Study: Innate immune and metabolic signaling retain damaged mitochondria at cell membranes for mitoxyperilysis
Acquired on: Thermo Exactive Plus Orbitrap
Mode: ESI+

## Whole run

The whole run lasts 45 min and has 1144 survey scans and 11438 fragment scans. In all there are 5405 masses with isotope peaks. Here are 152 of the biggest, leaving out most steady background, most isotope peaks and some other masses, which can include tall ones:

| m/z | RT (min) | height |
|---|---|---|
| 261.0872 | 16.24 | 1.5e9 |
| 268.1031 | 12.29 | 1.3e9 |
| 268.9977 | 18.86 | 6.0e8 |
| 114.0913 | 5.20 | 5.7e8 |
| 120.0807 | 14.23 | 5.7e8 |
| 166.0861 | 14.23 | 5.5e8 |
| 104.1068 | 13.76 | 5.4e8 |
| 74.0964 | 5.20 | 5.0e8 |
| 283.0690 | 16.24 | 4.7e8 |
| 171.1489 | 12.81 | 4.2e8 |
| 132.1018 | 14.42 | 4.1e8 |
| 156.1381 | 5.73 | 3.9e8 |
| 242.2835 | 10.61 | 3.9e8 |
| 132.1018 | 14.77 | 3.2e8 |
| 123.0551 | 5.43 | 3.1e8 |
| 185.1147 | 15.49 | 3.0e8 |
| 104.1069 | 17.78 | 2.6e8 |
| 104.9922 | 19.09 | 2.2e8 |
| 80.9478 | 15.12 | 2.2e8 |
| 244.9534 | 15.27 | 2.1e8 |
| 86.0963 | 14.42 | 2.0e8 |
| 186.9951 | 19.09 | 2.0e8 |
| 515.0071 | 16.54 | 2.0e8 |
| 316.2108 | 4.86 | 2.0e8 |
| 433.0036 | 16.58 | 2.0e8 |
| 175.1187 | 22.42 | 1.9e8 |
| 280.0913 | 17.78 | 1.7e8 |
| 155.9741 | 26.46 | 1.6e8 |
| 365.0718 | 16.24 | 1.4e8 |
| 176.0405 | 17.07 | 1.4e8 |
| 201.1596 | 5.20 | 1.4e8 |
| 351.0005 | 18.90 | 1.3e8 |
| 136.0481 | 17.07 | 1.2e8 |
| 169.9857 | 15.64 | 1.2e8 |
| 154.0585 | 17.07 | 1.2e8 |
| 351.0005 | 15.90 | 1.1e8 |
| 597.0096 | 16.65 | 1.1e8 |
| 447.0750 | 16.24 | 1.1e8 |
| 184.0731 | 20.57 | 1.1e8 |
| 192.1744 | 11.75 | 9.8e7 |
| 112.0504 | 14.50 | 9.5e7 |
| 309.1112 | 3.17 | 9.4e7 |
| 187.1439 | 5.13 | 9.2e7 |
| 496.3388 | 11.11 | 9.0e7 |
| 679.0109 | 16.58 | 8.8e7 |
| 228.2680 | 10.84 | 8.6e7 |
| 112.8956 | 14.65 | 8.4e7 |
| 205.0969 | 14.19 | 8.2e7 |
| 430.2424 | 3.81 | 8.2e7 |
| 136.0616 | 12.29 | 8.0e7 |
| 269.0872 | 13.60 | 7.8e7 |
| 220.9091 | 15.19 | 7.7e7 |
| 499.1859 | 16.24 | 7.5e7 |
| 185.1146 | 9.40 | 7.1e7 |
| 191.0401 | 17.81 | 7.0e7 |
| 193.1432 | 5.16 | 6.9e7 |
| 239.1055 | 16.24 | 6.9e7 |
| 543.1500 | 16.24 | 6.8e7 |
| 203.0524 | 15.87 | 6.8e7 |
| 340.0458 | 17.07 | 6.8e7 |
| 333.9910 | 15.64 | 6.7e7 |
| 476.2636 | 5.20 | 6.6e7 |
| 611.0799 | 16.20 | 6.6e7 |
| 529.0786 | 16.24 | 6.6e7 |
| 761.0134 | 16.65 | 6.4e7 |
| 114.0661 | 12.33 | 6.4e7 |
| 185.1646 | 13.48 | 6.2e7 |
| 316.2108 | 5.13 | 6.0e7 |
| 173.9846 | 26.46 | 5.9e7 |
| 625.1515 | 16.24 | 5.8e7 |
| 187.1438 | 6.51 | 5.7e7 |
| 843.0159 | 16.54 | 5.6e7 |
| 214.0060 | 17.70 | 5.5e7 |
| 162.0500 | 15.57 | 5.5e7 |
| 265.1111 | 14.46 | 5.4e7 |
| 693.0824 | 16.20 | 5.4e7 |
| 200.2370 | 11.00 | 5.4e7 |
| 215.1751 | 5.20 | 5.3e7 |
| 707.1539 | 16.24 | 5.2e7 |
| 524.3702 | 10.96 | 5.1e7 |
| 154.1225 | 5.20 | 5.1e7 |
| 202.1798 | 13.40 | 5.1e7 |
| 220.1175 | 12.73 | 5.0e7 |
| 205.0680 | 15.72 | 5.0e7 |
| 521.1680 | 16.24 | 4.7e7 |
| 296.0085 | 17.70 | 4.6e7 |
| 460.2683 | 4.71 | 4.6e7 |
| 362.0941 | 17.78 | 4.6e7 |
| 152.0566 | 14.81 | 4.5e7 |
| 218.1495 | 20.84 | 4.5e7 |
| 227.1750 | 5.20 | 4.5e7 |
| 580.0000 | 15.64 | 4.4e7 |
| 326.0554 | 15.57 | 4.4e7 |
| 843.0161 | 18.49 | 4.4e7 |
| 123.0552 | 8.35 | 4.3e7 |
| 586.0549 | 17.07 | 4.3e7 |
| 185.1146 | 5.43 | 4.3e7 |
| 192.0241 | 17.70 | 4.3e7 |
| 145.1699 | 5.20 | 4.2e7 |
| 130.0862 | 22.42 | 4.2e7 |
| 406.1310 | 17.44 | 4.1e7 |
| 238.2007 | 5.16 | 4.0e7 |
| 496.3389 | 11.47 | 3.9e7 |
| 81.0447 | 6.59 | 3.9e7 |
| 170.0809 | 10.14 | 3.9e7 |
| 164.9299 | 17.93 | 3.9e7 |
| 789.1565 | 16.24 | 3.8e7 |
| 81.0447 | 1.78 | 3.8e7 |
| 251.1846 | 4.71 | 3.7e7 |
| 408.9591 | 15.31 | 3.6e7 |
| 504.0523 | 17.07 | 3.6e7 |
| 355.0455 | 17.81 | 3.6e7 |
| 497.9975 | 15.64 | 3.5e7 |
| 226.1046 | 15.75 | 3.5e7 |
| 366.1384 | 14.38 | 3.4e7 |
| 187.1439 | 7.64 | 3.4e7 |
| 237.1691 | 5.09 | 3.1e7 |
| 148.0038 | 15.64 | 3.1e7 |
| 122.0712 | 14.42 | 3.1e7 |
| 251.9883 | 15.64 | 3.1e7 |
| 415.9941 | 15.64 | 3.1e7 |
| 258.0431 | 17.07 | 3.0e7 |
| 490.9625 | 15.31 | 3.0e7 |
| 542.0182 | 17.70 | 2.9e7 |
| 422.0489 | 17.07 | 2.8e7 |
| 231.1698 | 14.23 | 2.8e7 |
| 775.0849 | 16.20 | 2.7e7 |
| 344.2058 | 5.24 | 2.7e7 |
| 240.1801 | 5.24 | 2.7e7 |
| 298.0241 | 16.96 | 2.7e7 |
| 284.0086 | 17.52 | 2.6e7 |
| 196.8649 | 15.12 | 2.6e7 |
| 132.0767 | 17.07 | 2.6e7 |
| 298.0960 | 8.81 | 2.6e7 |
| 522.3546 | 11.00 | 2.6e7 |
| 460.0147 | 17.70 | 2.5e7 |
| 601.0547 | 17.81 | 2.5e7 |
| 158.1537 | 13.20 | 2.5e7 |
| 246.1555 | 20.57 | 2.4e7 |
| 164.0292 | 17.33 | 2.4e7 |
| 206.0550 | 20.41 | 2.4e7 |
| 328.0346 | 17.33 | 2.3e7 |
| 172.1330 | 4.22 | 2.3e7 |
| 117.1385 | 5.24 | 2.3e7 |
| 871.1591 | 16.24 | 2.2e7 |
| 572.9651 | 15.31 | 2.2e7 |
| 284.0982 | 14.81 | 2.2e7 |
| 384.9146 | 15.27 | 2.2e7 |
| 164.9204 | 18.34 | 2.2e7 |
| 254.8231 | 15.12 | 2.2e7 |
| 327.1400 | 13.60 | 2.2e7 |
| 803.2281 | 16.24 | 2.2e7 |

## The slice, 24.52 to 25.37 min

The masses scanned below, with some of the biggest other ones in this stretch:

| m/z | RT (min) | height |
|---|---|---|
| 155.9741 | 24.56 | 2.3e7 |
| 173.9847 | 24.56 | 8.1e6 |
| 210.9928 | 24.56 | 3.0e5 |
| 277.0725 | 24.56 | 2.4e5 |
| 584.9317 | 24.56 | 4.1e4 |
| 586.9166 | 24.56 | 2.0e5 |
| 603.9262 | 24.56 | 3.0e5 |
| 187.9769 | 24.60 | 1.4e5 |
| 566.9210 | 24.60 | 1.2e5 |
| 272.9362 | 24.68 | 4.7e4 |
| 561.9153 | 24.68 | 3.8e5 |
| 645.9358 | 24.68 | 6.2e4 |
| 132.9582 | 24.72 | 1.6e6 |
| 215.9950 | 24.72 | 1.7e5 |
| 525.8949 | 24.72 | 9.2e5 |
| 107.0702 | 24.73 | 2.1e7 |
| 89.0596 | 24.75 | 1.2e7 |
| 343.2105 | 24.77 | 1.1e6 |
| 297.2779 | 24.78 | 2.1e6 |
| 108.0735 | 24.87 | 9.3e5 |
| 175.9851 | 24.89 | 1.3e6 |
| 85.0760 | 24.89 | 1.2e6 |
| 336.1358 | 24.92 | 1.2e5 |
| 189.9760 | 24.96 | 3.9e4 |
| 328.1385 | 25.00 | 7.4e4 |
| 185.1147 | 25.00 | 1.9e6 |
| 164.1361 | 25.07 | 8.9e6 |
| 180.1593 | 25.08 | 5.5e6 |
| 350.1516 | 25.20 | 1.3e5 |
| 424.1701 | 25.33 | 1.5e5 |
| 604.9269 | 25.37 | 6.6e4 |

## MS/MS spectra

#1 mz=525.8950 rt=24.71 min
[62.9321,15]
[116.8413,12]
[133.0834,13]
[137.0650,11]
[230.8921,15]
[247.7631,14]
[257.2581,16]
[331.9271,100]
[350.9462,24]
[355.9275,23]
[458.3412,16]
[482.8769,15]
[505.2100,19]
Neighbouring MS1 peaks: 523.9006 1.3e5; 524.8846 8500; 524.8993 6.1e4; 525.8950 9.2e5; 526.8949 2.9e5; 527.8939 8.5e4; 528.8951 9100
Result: Reads as inorganic or metal-containing ion. (p = 0.65)

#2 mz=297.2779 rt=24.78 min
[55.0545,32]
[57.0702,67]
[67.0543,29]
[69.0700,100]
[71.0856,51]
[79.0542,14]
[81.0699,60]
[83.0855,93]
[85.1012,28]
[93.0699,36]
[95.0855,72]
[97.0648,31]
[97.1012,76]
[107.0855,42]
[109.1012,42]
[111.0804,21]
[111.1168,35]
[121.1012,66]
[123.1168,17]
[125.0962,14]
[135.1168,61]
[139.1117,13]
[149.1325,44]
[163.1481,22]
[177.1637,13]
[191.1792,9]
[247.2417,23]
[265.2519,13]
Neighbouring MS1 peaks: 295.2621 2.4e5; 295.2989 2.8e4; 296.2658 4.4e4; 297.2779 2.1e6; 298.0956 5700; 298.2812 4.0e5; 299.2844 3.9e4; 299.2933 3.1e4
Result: Tentatively the lipid FA 18:1 methyl ester (C19H36O2, [M+H]+). (p = 0.65).
Fragment ions:
- 55.0545 = C4H7+
- 57.0702 = C4H9+
- 67.0543 = C5H7+
- 69.0700 = C5H9+
- 71.0856 = C5H11+
- 79.0542 = C6H7+
- 81.0699 = C6H9+
- 83.0855 = C6H11+
- 85.1012 = C6H13+
- 93.0699 = C7H9+
- 95.0855 = C7H11+
- 97.0648 = C6H9O+
- 97.1012 = C7H13+
- 107.0855 = C8H11+
- 109.1012 = C8H13+
- 111.0804 = C7H11O+
- 111.1168 = C8H15+
- 121.1012 = C9H13+
- 123.1168 = C9H15+
- 125.0962 = C8H13O+
- 135.1168 = C10H15+
- 139.1117 = C9H15O+
- 149.1325 = C11H17+
- 163.1481 = C12H19+
- 247.2417 = C18H31+
- 265.2519 = C18H33O+

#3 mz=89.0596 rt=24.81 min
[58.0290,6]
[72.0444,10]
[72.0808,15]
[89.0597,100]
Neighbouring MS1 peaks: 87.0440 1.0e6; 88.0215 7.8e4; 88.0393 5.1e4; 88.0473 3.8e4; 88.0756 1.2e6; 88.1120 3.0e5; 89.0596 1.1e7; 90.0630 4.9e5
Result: Tentative composition C4H9O2+. This ion alone may not settle the call.

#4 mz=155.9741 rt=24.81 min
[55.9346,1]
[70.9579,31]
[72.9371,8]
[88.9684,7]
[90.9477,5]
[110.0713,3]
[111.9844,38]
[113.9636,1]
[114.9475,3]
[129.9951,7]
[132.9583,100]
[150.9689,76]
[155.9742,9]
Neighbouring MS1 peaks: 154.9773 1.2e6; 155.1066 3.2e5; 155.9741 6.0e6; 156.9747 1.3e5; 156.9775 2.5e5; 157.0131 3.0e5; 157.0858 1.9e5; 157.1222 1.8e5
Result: Reads as inorganic or metal-containing ion. (p = 0.80)

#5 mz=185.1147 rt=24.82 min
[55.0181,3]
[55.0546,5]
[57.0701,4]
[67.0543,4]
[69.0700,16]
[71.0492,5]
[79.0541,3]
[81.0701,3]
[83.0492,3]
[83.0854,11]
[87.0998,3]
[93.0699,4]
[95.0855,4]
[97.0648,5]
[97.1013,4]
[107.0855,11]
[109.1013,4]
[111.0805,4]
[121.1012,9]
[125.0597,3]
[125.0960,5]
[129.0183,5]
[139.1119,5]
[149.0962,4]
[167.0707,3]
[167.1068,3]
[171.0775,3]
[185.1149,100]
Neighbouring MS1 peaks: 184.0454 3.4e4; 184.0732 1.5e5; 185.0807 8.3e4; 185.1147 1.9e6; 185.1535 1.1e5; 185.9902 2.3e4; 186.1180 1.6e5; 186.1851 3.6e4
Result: By mass alone: 125.0597 C7H9O2+, 111.0805 C7H11O+, 57.0701 C4H9+. Tentative formulas, best first: C8H18NaO3+, score 0.28. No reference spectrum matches.

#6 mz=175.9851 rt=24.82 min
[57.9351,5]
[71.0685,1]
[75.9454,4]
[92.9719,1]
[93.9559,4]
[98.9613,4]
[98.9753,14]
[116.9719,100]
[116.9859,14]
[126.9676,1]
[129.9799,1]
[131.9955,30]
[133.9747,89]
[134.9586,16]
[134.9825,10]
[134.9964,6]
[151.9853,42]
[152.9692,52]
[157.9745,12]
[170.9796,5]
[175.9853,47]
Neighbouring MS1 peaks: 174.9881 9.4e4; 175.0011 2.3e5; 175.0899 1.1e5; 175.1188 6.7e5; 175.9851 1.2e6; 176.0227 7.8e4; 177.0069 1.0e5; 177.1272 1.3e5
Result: Reads as inorganic or metal-containing ion. (p = 0.80)

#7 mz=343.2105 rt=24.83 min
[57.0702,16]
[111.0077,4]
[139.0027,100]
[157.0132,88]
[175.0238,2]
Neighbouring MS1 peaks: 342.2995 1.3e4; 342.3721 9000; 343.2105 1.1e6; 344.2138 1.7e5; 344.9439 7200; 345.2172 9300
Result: Tentatively tributyl (Z)-prop-1-ene-1,2,3-tricarboxylate, CCCCOC(=O)C=C(CC(=O)OCCCC)C(=O)OCCCC or a related isomer (C18H30O6, [M+H]+). (p = 0.53). Class: Carboxylic acids and derivatives.
Fragment ions:
- 57.0702 = C4H9+
- 111.0077 = C5H3O3+
- 157.0132 = C6H5O5+

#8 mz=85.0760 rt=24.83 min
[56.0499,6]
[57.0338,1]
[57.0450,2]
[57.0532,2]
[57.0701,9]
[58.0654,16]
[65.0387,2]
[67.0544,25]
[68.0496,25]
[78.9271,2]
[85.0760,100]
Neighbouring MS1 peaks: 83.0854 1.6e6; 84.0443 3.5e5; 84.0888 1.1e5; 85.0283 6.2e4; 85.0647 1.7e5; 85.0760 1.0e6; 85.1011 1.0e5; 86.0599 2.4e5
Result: C4H9N2+; most likely C4H8N2 as [M+H]+. No structure assigned. (p = 0.95).
Ranked candidates for C4H8N2 [M+H]+:
- 4-aminobutanenitrile, N#CCCCN (0.11)
- something else (0.89)
Fragment ions:
- 56.0499 = C3H6N+
- 57.0450 = C2H5N2+
- 58.0654 = C3H8N+
- 68.0496 = C4H6N+
- 85.0760 = C4H9N2+ precursor

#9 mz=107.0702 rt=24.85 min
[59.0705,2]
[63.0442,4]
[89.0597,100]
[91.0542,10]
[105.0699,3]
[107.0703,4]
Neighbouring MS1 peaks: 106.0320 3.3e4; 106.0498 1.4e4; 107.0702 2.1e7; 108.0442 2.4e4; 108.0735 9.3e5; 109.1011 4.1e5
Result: [M+H]+ of C4H10O3, probably Diethylene glycol, OCCOCCO. (p = 0.71). Class: Organooxygen compounds.
Ranked candidates for C4H10O3 [M+H]+:
- Diethylene glycol, OCCOCCO (0.71)
- something else (0.29)
Fragment ions:
- 63.0442 = C2H7O2+
- 89.0597 = C4H9O2+
- 107.0703 = C4H11O3+ precursor

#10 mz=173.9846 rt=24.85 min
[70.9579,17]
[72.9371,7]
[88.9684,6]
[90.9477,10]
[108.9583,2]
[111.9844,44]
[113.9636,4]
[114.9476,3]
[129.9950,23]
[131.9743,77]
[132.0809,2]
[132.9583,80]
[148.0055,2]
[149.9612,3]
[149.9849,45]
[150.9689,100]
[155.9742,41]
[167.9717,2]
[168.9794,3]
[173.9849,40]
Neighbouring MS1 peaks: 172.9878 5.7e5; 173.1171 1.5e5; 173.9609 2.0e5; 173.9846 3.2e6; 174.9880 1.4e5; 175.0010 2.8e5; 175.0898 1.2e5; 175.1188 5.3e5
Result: Reads as inorganic or metal-containing ion. (p = 0.80)

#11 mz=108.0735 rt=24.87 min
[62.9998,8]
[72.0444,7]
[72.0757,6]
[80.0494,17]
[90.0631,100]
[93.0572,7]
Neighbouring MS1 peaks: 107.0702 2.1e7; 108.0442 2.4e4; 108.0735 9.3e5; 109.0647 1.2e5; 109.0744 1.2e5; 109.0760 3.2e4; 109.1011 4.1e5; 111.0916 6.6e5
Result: Tentative composition C4H11O3+. The selected precursor is its M+1 isotope peak.

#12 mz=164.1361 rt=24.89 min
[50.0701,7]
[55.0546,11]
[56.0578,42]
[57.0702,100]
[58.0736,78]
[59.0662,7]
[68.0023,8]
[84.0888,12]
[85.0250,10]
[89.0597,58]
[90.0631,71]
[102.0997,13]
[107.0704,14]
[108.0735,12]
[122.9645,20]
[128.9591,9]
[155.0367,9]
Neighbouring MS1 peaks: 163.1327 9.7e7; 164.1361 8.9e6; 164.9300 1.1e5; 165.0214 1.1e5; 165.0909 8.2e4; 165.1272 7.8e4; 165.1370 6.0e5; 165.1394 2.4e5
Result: Neutral losses: C4H8 to 108.0735. No formula scored well. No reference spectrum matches.

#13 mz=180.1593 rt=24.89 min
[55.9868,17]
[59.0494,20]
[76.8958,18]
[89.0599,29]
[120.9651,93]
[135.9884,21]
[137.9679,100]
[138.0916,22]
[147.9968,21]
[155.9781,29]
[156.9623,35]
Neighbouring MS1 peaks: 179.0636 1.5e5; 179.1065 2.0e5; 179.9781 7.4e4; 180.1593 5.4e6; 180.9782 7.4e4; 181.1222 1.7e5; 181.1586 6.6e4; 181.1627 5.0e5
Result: Reads as inorganic or metal-containing ion. (p = 0.80)

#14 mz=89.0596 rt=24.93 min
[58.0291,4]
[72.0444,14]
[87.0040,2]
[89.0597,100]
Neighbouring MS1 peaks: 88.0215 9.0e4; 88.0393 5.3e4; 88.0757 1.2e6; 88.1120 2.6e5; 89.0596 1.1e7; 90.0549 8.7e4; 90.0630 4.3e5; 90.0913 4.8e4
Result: Tentative composition C4H9O2+. May be an in-source fragment.

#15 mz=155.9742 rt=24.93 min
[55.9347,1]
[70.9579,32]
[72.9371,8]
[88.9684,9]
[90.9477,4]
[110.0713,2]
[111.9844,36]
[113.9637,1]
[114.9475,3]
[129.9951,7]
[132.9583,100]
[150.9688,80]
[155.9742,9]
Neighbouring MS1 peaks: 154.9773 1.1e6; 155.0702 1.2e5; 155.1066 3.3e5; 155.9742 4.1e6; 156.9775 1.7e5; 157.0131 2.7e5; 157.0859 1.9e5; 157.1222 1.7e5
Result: Reads as inorganic or metal-containing ion. (p = 0.80)

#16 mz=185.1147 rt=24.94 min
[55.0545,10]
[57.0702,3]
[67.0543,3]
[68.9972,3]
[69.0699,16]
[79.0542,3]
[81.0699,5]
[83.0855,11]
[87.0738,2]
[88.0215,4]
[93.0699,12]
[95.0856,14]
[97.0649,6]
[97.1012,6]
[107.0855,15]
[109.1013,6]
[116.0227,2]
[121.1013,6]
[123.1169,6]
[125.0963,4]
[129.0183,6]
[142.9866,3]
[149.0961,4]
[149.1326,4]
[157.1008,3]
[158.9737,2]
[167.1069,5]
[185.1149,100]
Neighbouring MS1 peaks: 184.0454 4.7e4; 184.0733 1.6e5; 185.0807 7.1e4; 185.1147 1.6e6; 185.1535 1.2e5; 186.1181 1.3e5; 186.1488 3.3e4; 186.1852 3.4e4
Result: By mass alone: 57.0702 C4H9+. Tentative formulas, best first: C8H18NaO3+, score 0.24. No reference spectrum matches.

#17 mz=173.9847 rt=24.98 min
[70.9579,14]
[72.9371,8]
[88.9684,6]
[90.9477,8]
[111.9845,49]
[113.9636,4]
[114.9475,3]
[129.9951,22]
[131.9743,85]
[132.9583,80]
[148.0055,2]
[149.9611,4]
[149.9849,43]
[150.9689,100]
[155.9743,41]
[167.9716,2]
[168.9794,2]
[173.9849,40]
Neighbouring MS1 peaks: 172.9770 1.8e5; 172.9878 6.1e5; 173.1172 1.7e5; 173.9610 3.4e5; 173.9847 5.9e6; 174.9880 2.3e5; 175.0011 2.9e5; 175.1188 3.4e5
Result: Reads as inorganic or metal-containing ion. (p = 0.80)

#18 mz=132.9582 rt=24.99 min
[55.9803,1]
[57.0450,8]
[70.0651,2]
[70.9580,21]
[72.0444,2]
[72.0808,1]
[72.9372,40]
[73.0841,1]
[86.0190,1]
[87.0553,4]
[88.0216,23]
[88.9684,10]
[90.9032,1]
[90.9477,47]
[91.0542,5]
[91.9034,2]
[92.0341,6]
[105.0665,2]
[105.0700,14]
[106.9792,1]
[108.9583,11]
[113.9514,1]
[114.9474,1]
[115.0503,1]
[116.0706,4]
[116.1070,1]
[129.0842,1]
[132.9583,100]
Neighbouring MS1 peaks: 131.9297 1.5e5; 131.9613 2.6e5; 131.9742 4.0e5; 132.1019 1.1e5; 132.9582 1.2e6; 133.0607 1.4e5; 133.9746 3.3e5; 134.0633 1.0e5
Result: Probably not a sample metabolite as such: iron adduct ion, FeC2H5O3+. (p = 0.97)

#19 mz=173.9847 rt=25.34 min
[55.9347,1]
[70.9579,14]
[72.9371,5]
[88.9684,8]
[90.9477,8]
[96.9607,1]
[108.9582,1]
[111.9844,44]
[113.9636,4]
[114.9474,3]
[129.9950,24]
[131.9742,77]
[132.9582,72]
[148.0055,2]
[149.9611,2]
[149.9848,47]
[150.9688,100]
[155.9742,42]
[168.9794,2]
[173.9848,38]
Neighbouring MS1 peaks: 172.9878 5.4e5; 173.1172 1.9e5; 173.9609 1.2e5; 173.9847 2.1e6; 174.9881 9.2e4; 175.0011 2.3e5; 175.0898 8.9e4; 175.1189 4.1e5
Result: Reads as inorganic or metal-containing ion. (p = 0.80)

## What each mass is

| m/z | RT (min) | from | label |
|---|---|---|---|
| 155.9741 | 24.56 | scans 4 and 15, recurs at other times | probably an inorganic or metal-containing ion (perhaps background, or a peak's tail) |
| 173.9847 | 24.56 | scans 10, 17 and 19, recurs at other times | probably an inorganic or metal-containing ion (perhaps background, or a peak's tail) |
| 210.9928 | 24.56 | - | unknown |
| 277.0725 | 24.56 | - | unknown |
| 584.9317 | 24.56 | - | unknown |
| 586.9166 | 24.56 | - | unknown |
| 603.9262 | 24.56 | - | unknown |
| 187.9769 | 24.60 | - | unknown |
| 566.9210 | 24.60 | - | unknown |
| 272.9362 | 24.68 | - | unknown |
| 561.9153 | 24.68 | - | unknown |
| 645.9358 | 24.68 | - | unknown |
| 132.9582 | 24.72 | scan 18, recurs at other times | probably an iron adduct ion (perhaps background, or a peak's tail) |
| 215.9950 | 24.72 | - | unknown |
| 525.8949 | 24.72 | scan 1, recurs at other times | probably an inorganic or metal-containing ion (perhaps background, or a peak's tail) |
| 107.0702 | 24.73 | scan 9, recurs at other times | likely Diethylene glycol, C4H10O3 [M+H]+, usually a lab contaminant (perhaps background, or a peak's tail) |
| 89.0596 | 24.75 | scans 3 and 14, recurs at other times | tentatively C4H9O2+ (perhaps background, or a peak's tail) |
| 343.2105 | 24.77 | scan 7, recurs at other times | tentatively tributyl (Z)-prop-1-ene-1,2,3-tricarboxylate or an isomer, C18H30O6 [M+H]+, usually a lab contaminant (perhaps background, or a peak's tail) |
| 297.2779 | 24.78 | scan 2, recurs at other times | tentatively FA 18:1 methyl ester, C19H36O2 [M+H]+ (perhaps background, or a peak's tail) |
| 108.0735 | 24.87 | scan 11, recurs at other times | perhaps an isotope peak of C4H11O3+ (perhaps background, or a peak's tail) |
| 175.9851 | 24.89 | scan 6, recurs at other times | probably an inorganic or metal-containing ion (perhaps background, or a peak's tail) |
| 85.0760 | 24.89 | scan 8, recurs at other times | probably C4H8N2 [M+H]+ (perhaps background, or a peak's tail) |
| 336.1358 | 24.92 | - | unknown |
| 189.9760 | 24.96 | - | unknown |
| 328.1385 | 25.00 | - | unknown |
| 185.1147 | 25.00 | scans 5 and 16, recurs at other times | unknown (perhaps background, or a peak's tail) |
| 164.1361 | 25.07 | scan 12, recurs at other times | unknown (perhaps background, or a peak's tail) |
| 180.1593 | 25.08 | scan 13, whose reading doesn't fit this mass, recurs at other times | unknown (perhaps background, or a peak's tail) |
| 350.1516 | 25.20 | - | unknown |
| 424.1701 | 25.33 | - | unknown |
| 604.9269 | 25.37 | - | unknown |